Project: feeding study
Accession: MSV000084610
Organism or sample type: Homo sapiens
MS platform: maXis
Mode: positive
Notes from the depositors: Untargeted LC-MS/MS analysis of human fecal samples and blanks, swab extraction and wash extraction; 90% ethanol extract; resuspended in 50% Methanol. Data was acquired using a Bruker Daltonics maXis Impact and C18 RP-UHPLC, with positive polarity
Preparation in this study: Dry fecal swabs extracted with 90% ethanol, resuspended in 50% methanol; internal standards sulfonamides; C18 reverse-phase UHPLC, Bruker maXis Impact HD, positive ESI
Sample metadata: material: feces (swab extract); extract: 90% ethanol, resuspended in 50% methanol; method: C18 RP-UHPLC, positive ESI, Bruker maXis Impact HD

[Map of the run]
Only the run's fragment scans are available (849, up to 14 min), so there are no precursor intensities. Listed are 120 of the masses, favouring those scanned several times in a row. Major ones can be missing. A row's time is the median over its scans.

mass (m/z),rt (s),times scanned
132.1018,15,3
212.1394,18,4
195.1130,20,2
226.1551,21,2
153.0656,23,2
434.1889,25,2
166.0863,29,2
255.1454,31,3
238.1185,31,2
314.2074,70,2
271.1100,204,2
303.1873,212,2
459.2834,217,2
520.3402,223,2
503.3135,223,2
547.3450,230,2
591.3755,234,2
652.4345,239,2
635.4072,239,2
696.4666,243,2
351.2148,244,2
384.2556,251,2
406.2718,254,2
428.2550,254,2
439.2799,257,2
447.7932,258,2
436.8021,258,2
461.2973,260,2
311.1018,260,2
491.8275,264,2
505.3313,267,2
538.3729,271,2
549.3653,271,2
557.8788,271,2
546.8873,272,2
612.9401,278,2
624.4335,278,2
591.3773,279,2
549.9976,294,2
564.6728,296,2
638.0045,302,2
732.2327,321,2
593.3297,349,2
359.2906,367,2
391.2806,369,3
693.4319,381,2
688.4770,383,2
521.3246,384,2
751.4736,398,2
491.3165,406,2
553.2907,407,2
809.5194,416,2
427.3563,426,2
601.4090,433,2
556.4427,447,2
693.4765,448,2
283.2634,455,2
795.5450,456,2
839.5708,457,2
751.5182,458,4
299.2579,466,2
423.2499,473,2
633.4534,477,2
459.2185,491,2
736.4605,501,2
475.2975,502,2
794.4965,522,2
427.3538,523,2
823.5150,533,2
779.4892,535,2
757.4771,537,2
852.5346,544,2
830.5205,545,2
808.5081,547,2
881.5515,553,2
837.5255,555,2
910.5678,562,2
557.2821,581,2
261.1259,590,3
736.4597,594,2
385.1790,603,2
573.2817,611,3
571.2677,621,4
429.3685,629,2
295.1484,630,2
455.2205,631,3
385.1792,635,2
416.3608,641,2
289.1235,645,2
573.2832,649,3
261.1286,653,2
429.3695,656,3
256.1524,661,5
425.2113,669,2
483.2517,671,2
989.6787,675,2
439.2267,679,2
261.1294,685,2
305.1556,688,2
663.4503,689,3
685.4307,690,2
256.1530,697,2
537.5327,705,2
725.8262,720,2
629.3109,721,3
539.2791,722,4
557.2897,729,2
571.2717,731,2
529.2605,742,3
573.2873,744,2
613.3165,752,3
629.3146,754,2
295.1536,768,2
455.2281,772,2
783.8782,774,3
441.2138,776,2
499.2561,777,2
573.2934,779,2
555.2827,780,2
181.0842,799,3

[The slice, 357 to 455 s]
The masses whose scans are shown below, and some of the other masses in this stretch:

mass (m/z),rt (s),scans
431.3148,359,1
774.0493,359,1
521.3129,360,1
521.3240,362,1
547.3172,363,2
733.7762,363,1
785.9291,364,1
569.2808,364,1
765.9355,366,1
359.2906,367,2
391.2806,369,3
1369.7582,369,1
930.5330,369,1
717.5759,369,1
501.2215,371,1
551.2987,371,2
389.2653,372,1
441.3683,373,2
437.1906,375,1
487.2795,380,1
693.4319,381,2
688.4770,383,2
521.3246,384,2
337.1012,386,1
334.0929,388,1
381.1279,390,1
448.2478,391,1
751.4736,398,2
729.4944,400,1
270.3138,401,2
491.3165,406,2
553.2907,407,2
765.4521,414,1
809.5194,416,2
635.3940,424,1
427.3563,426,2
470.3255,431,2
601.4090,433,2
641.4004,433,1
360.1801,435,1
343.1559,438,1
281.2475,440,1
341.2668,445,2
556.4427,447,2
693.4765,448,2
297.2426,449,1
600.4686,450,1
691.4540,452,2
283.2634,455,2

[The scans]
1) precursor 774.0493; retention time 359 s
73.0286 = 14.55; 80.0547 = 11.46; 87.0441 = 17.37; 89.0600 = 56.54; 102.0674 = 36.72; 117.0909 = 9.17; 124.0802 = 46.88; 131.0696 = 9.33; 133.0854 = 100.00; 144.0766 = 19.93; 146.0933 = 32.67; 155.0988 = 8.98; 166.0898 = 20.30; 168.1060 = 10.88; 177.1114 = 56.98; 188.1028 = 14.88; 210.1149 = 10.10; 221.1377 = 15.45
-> By mass alone: 89.0600 C4H9O2+, 87.0441 C4H7O2+, 73.0286 C3H5O2+. Possible markers: 89.0600 (polyethylene glycol unit).

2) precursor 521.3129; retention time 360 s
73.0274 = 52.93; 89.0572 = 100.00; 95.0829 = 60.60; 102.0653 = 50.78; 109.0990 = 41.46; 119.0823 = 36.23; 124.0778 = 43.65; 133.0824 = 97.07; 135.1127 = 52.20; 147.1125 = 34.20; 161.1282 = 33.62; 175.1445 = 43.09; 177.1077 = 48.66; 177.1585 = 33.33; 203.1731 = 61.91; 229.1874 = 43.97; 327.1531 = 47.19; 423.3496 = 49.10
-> By mass alone: 73.0274 C3H5O2+.

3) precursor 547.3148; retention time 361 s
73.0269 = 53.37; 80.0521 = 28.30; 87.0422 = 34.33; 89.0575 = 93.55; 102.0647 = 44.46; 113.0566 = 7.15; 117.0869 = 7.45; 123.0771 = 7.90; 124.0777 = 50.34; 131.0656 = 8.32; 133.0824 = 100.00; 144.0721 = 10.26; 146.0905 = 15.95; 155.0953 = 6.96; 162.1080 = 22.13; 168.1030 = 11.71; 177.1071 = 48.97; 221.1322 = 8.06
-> By mass alone: 146.0905 C5H12N3O2+, 102.0647 C3H8N3O+, 73.0269 C3H5O2+.

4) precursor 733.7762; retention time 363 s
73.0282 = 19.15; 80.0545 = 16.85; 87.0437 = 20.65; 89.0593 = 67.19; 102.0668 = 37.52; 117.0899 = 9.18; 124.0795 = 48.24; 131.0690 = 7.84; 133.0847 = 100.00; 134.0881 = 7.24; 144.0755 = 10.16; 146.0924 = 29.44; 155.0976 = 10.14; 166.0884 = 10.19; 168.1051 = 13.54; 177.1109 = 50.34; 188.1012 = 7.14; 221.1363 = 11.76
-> By mass alone: 89.0593 C4H9O2+, 87.0437 C4H7O2+, 73.0282 C3H5O2+. Possible markers: 89.0593 (polyethylene glycol unit).

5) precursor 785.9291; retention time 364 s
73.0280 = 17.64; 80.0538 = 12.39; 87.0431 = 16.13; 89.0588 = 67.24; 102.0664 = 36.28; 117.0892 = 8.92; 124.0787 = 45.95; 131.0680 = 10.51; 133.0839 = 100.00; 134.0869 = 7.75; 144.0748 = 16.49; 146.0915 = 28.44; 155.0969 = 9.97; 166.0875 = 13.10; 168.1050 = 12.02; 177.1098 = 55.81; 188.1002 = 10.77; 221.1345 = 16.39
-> By mass alone: 144.0748 C5H10N3O2+, 89.0588 C4H9O2+, 87.0431 C4H7O2+, 73.0280 C3H5O2+. Possible markers: 89.0588 (polyethylene glycol unit).

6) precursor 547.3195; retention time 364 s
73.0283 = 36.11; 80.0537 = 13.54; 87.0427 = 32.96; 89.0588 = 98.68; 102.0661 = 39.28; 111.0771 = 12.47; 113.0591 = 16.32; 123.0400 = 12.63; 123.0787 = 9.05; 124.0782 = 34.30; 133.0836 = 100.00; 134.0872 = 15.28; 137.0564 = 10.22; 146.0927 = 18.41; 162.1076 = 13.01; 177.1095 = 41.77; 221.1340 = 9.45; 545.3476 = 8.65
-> By mass alone: 89.0588 C4H9O2+, 87.0427 C4H7O2+, 73.0283 C3H5O2+. Possible markers: 89.0588 (polyethylene glycol unit).

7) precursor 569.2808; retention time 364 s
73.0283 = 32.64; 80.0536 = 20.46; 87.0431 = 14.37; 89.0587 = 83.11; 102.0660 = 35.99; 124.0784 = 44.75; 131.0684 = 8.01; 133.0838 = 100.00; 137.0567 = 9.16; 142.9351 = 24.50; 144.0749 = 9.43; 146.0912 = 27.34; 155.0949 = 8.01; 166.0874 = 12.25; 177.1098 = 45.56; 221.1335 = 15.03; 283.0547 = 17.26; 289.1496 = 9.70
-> By mass alone: 144.0749 C5H10N3O2+, 89.0587 C4H9O2+, 87.0431 C4H7O2+, 73.0283 C3H5O2+. Possible markers: 89.0587 (polyethylene glycol unit).

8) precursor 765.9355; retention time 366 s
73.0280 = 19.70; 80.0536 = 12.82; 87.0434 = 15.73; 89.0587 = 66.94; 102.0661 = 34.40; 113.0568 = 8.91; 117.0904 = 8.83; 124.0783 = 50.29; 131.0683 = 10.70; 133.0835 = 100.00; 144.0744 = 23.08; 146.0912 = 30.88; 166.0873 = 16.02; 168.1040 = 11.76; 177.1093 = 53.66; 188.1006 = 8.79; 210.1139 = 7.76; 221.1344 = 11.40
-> By mass alone: 89.0587 C4H9O2+, 87.0434 C4H7O2+, 73.0280 C3H5O2+. Possible markers: 89.0587 (polyethylene glycol unit).

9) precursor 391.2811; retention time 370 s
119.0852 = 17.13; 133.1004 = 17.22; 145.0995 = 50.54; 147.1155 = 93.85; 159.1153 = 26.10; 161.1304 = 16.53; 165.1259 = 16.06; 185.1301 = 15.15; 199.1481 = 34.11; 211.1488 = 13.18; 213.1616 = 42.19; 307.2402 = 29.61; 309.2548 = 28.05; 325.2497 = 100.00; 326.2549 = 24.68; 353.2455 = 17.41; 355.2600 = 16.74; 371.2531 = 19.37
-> Tentatively 12-Ketolithocholic acid, CC(CCC(=O)O)C1CCC2C3CCC4CC(O)CCC4(C)C3CC(=O)C12C (C24H38O4, [M+H]+).
Ranked candidates for C24H38O4 [M+H]+: 12-Ketolithocholic acid, CC(CCC(=O)O)C1CCC2C3CCC4CC(O)CCC4(C)C3CC(=O)C12C: 0.50 | 7beta-Hydroxy-12-oxo-5beta-cholan-24-oic Acid, CC(CCC(=O)O)C1CCC2C3C(O)CC4CCCCC4(C)C3CC(=O)C12C: 0.04 | not listed: 0.46
Assigned peaks: 119.0852 = C9H11+ | 133.1004 = C10H13+ | 145.0995 = C11H13+ | 147.1155 = C11H15+ | 159.1153 = C12H15+ | 165.1259 = C11H17O+ | 199.1481 = C15H19+ | 211.1488 = C16H19+ | 213.1616 = C16H21+ | 307.2402 = C23H31+ | 309.2548 = C23H33+ | 325.2497 = C23H33O+ | 355.2600 = C24H35O2+ (2 H2O lost)

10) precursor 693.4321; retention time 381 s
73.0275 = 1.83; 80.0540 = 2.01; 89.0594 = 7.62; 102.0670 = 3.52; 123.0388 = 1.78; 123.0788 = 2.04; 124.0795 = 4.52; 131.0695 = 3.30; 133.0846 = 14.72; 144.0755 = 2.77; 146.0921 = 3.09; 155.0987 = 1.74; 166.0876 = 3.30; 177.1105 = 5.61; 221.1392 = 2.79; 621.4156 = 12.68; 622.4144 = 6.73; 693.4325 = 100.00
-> By mass alone: 89.0594 C4H9O2+, 73.0275 C3H5O2+. Possible markers: 89.0594 (polyethylene glycol unit).

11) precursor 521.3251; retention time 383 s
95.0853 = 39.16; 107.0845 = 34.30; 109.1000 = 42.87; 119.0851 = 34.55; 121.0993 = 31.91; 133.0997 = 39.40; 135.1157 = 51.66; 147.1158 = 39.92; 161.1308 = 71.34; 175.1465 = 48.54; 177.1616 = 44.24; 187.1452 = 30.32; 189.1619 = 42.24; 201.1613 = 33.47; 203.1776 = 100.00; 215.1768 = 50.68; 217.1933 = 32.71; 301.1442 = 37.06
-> Tentative formulas, best first: C33H45O5+, score 0.41.

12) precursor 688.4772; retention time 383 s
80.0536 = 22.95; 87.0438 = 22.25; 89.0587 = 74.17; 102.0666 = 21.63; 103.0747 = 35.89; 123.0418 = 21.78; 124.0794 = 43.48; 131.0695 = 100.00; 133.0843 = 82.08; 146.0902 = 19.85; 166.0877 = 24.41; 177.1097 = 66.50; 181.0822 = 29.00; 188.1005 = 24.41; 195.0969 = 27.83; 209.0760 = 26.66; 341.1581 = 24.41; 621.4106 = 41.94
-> Ion formula probably C33H70NO13+. The call may need more than this one scan.

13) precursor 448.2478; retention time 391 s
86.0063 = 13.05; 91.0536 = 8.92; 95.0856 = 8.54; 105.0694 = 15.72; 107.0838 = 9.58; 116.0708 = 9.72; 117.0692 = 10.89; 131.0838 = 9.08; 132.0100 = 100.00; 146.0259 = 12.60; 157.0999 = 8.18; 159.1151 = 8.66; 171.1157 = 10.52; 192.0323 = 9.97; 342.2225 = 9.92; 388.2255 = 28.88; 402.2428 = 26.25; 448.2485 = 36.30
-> Precursor loses CH2O2 to 402.2428, C2H4O2 to 388.2255. By mass alone: 116.0708 C5H10NO2+, 95.0856 C7H11+. Tentative formulas, best first: C20H38N3O6S+, score 0.18.

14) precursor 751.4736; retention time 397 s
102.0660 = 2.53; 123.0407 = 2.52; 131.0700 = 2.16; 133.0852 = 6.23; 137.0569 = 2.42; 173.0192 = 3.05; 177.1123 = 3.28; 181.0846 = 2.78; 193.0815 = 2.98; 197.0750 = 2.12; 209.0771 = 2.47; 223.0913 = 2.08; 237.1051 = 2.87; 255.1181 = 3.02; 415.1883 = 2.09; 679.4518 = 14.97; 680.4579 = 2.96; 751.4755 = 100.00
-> Not annotated.

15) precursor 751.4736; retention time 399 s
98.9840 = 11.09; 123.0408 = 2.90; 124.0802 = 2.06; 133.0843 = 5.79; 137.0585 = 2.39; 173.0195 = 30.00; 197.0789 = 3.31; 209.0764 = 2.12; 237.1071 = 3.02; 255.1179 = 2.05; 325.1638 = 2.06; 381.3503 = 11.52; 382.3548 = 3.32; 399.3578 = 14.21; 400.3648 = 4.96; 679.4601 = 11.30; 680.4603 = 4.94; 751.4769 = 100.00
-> Tentative formulas, best first: C43H68NaO9+, score 0.15.

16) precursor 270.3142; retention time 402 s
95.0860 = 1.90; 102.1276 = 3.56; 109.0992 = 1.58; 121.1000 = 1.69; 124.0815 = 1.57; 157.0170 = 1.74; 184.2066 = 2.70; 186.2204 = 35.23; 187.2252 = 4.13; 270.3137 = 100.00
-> Ion formula probably C18H40N+. This scan alone may not settle the call.
Assigned peaks: 102.1276 = C6H16N+ | 184.2066 = C12H26N+ (C6H14 lost) | 186.2204 = C12H28N+ (C6H12 lost) | 270.3137 = C18H40N+ (precursor)

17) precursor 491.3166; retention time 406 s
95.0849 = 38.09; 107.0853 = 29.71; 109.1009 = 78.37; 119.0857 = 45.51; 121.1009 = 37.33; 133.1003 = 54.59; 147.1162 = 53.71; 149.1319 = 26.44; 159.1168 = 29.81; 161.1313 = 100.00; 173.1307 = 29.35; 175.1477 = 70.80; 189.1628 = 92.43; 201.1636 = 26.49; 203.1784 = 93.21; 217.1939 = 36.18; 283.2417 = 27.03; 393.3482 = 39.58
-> By mass alone: 159.1168 C12H15+, 119.0857 C9H11+. Tentative formulas, best first: C32H43O4+, score 0.42; C29H47O4S+, score 0.19.

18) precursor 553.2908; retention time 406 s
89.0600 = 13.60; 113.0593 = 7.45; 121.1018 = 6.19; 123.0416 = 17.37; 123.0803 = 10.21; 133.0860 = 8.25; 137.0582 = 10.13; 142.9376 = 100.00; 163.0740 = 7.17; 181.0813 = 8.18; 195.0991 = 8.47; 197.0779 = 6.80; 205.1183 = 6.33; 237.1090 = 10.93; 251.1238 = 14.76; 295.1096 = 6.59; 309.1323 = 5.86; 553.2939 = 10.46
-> By mass alone: 121.1018 C9H13+, 89.0600 C4H9O2+.

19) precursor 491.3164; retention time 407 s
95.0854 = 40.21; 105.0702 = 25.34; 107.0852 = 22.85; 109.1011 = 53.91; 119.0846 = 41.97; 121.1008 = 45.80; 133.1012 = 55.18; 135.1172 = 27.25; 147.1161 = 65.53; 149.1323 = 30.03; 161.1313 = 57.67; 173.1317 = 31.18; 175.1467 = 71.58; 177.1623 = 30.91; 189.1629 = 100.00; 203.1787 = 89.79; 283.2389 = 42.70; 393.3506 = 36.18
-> Tentative formulas, best first: C32H43O4+, score 0.52; C29H47O4S+, score 0.20. Assuming C32H43O4+: peaks explained: 283.2389 C21H31+, 203.1787 C15H23+, 189.1629 C14H21+, 177.1623 C13H21+, 175.1467 C13H19+, 173.1317 C13H17+, 161.1313 C12H17+, 149.1323 C11H17+, 147.1161 C11H15+, 135.1172 C10H15+, 133.1012 C10H13+, 121.1008 C9H13+, 119.0846 C9H11+, 109.1011 C8H13+, 107.0852 C8H11+, 105.0702 C8H9+, 95.0854 C7H11+.

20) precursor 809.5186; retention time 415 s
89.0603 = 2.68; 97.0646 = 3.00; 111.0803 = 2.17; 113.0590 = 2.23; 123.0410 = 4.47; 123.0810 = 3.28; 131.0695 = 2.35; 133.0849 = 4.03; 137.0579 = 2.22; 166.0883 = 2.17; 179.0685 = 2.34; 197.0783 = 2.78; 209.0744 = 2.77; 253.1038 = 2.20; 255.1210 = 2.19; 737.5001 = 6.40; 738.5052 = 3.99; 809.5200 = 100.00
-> By mass alone: 89.0603 C4H9O2+. Possible markers: 89.0603 (polyethylene glycol unit).

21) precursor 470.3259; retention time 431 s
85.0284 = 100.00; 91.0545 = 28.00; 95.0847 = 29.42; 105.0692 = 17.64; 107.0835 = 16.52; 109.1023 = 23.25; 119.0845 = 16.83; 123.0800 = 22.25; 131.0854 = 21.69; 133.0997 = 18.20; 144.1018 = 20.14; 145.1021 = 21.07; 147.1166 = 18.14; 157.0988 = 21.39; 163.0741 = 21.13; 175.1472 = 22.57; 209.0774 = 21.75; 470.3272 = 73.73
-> Tentatively the lipid CAR 22:7 (C29H43NO4, [M+H]+). This scan alone may not settle the call.
Assigned peaks: 85.0284 = C4H5O2+ | 91.0545 = C7H7+ | 95.0847 = C7H11+ | 105.0692 = C8H9+ | 109.1023 = C8H13+ | 119.0845 = C9H11+ | 123.0800 = C8H11O+ | 131.0854 = C10H11+ | 133.0997 = C10H13+ | 144.1018 = C7H14NO2+ | 145.1021 = C11H13+ | 147.1166 = C11H15+ | 163.0741 = C10H11O2+ | 175.1472 = C13H19+ | 470.3272 = C29H44NO4+ (precursor)

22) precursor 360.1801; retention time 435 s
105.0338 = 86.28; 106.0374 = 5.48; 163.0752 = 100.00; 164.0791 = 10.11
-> [M+NH4]+ of C20H22O5; probably Di(propylene glycol) dibenzoate, CC(COCC(C)OC(=O)c1ccccc1)OC(=O)c1ccccc1 or a near isomer.
Ranked candidates for C20H22O5 [M+NH4]+: Di(propylene glycol) dibenzoate, CC(COCC(C)OC(=O)c1ccccc1)OC(=O)c1ccccc1: 0.41 | 2-(2-benzoyloxypropoxy)propyl benzoate, CC(COC(=O)c1ccccc1)OCC(C)OC(=O)c1ccccc1: 0.14 | 2-(1-benzoyloxypropan-2-yloxy)propyl benzoate, CC(COC(=O)c1ccccc1)OC(C)COC(=O)c1ccccc1: 0.06 | 3-(3-benzoyloxypropoxy)propyl benzoate, O=C(OCCCOCCCOC(=O)c1ccccc1)c1ccccc1: 0.04 | not listed: 0.35
Assigned peaks: 105.0338 = C7H5O+ | 163.0752 = C10H11O2+

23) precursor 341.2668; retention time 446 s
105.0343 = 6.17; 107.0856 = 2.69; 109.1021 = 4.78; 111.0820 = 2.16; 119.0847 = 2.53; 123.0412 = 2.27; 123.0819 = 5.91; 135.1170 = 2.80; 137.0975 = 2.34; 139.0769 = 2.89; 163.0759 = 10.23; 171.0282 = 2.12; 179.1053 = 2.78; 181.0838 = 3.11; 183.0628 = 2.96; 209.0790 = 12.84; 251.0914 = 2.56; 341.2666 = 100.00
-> Ion formula probably C20H37O4+. This scan alone may not settle the call.
Assigned peaks: 105.0343 = C7H5O+ | 107.0856 = C8H11+ | 109.1021 = C8H13+ | 119.0847 = C9H11+ | 123.0819 = C8H11O+ | 135.1170 = C10H15+ | 137.0975 = C9H13O+ | 139.0769 = C8H11O2+ | 163.0759 = C10H11O2+ | 179.1053 = C11H15O2+ | 181.0838 = C10H13O3+ | 341.2666 = C20H37O4+ (precursor)

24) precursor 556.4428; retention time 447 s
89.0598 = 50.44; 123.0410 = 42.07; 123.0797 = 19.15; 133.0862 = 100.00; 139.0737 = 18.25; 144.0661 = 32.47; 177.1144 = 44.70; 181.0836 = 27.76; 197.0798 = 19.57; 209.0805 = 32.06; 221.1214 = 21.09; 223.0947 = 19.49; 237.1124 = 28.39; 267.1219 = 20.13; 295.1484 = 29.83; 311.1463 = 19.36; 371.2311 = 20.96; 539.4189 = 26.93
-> Ion formula probably C28H62NO9+.
Assigned peaks: 89.0598 = C4H9O2+ | 123.0797 = C8H11O+ | 133.0862 = C6H13O3+ | 139.0737 = C8H11O2+ | 197.0798 = C10H13O4+ | 209.0805 = C11H13O4+ | 223.0947 = C12H15O4+ | 237.1124 = C13H17O4+ | 539.4189 = C28H59O9+ (NH3 lost)

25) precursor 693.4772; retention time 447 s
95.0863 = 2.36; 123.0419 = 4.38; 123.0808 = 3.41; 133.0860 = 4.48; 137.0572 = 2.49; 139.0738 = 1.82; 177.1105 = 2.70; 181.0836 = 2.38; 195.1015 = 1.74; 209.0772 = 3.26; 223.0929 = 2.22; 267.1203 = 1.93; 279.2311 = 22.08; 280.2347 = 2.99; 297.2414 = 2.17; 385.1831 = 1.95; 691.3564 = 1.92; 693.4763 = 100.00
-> By mass alone: 95.0863 C7H11+.

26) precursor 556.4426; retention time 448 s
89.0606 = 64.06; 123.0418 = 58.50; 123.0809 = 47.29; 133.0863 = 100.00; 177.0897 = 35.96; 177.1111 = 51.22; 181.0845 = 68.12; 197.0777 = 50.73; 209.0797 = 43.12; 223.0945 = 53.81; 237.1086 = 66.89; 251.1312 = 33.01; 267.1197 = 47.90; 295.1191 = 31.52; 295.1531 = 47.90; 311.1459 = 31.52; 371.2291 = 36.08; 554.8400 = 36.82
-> C28H62NO9+; most likely C28H58O9 as [M+NH4]+. No structure assigned.

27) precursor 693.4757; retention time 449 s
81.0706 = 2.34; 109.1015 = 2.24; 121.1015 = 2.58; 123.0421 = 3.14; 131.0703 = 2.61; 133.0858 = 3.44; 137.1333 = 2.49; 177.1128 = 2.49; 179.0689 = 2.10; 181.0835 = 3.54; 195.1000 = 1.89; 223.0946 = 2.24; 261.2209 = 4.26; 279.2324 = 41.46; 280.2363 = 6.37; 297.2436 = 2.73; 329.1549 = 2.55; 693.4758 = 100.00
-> By mass alone: 137.1333 C10H17+, 121.1015 C9H13+, 109.1015 C8H13+, 81.0706 C6H9+.

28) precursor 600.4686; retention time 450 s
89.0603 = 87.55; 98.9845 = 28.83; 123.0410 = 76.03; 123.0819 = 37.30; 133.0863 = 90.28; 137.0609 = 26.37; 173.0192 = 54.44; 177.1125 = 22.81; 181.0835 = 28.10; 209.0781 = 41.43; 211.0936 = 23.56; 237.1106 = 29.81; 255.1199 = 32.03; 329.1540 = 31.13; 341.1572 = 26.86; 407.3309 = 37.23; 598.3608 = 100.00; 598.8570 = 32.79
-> Ion formula C30H66NO10+; adduct and structure open. This scan alone may not settle the call.

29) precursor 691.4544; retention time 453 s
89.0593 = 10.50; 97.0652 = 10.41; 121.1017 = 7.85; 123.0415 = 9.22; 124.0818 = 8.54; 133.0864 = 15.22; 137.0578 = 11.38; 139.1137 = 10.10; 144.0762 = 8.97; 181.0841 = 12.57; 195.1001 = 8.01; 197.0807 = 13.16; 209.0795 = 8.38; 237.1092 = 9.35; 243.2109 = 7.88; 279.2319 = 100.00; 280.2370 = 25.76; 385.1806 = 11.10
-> By mass alone: 121.1017 C9H13+, 89.0593 C4H9O2+.

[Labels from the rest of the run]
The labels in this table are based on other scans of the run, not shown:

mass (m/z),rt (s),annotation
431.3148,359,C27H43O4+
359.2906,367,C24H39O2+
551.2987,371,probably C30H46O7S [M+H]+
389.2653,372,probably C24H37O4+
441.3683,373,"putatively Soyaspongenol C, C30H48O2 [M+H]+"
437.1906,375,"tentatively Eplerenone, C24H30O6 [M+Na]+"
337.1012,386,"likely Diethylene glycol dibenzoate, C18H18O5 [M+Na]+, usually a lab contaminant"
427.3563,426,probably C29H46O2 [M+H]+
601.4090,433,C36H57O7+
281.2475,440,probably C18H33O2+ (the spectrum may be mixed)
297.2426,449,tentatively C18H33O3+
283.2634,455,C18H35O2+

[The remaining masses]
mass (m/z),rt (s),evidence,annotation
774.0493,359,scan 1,no label
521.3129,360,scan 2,no label
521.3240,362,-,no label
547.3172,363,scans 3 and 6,no label
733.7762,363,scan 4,no label
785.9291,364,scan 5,no label
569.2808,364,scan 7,no label
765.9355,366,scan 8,no label
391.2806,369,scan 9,"tentatively 12-Ketolithocholic acid, C24H38O4 [M+H]+"
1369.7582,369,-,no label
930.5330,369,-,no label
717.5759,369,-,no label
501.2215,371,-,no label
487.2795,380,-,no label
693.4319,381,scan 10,no label
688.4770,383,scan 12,tentatively C33H70NO13+
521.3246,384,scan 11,no label
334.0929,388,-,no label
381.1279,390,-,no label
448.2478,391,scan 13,no label
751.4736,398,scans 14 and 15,no label
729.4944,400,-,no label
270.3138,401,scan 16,tentatively C18H40N+
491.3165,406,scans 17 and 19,no label
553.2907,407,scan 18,no label
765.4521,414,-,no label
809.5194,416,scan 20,no label
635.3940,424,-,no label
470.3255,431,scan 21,"tentatively CAR 22:7, C29H43NO4 [M+H]+"
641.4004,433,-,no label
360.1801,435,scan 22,"likely Di(propylene glycol) dibenzoate or an isomer, C20H22O5 [M+NH4]+, usually a lab contaminant"
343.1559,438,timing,"probably [M+H]+ of the molecule that gives 360.1801 (likely Di(propylene glycol) dibenzoate or an isomer), usually a lab contaminant"
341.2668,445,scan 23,tentatively C20H37O4+
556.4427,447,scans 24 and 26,probably C28H58O9 [M+NH4]+
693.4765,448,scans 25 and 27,no label
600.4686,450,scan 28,probably C30H66NO10+
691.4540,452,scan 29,no label

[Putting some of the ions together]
- At 435 s, 2 masses probably come from one molecule, likely Di(propylene glycol) dibenzoate or an isomer (C20H22O5), usually a lab contaminant: 360.1801 [M+NH4]+ and 343.1559 [M+H]+.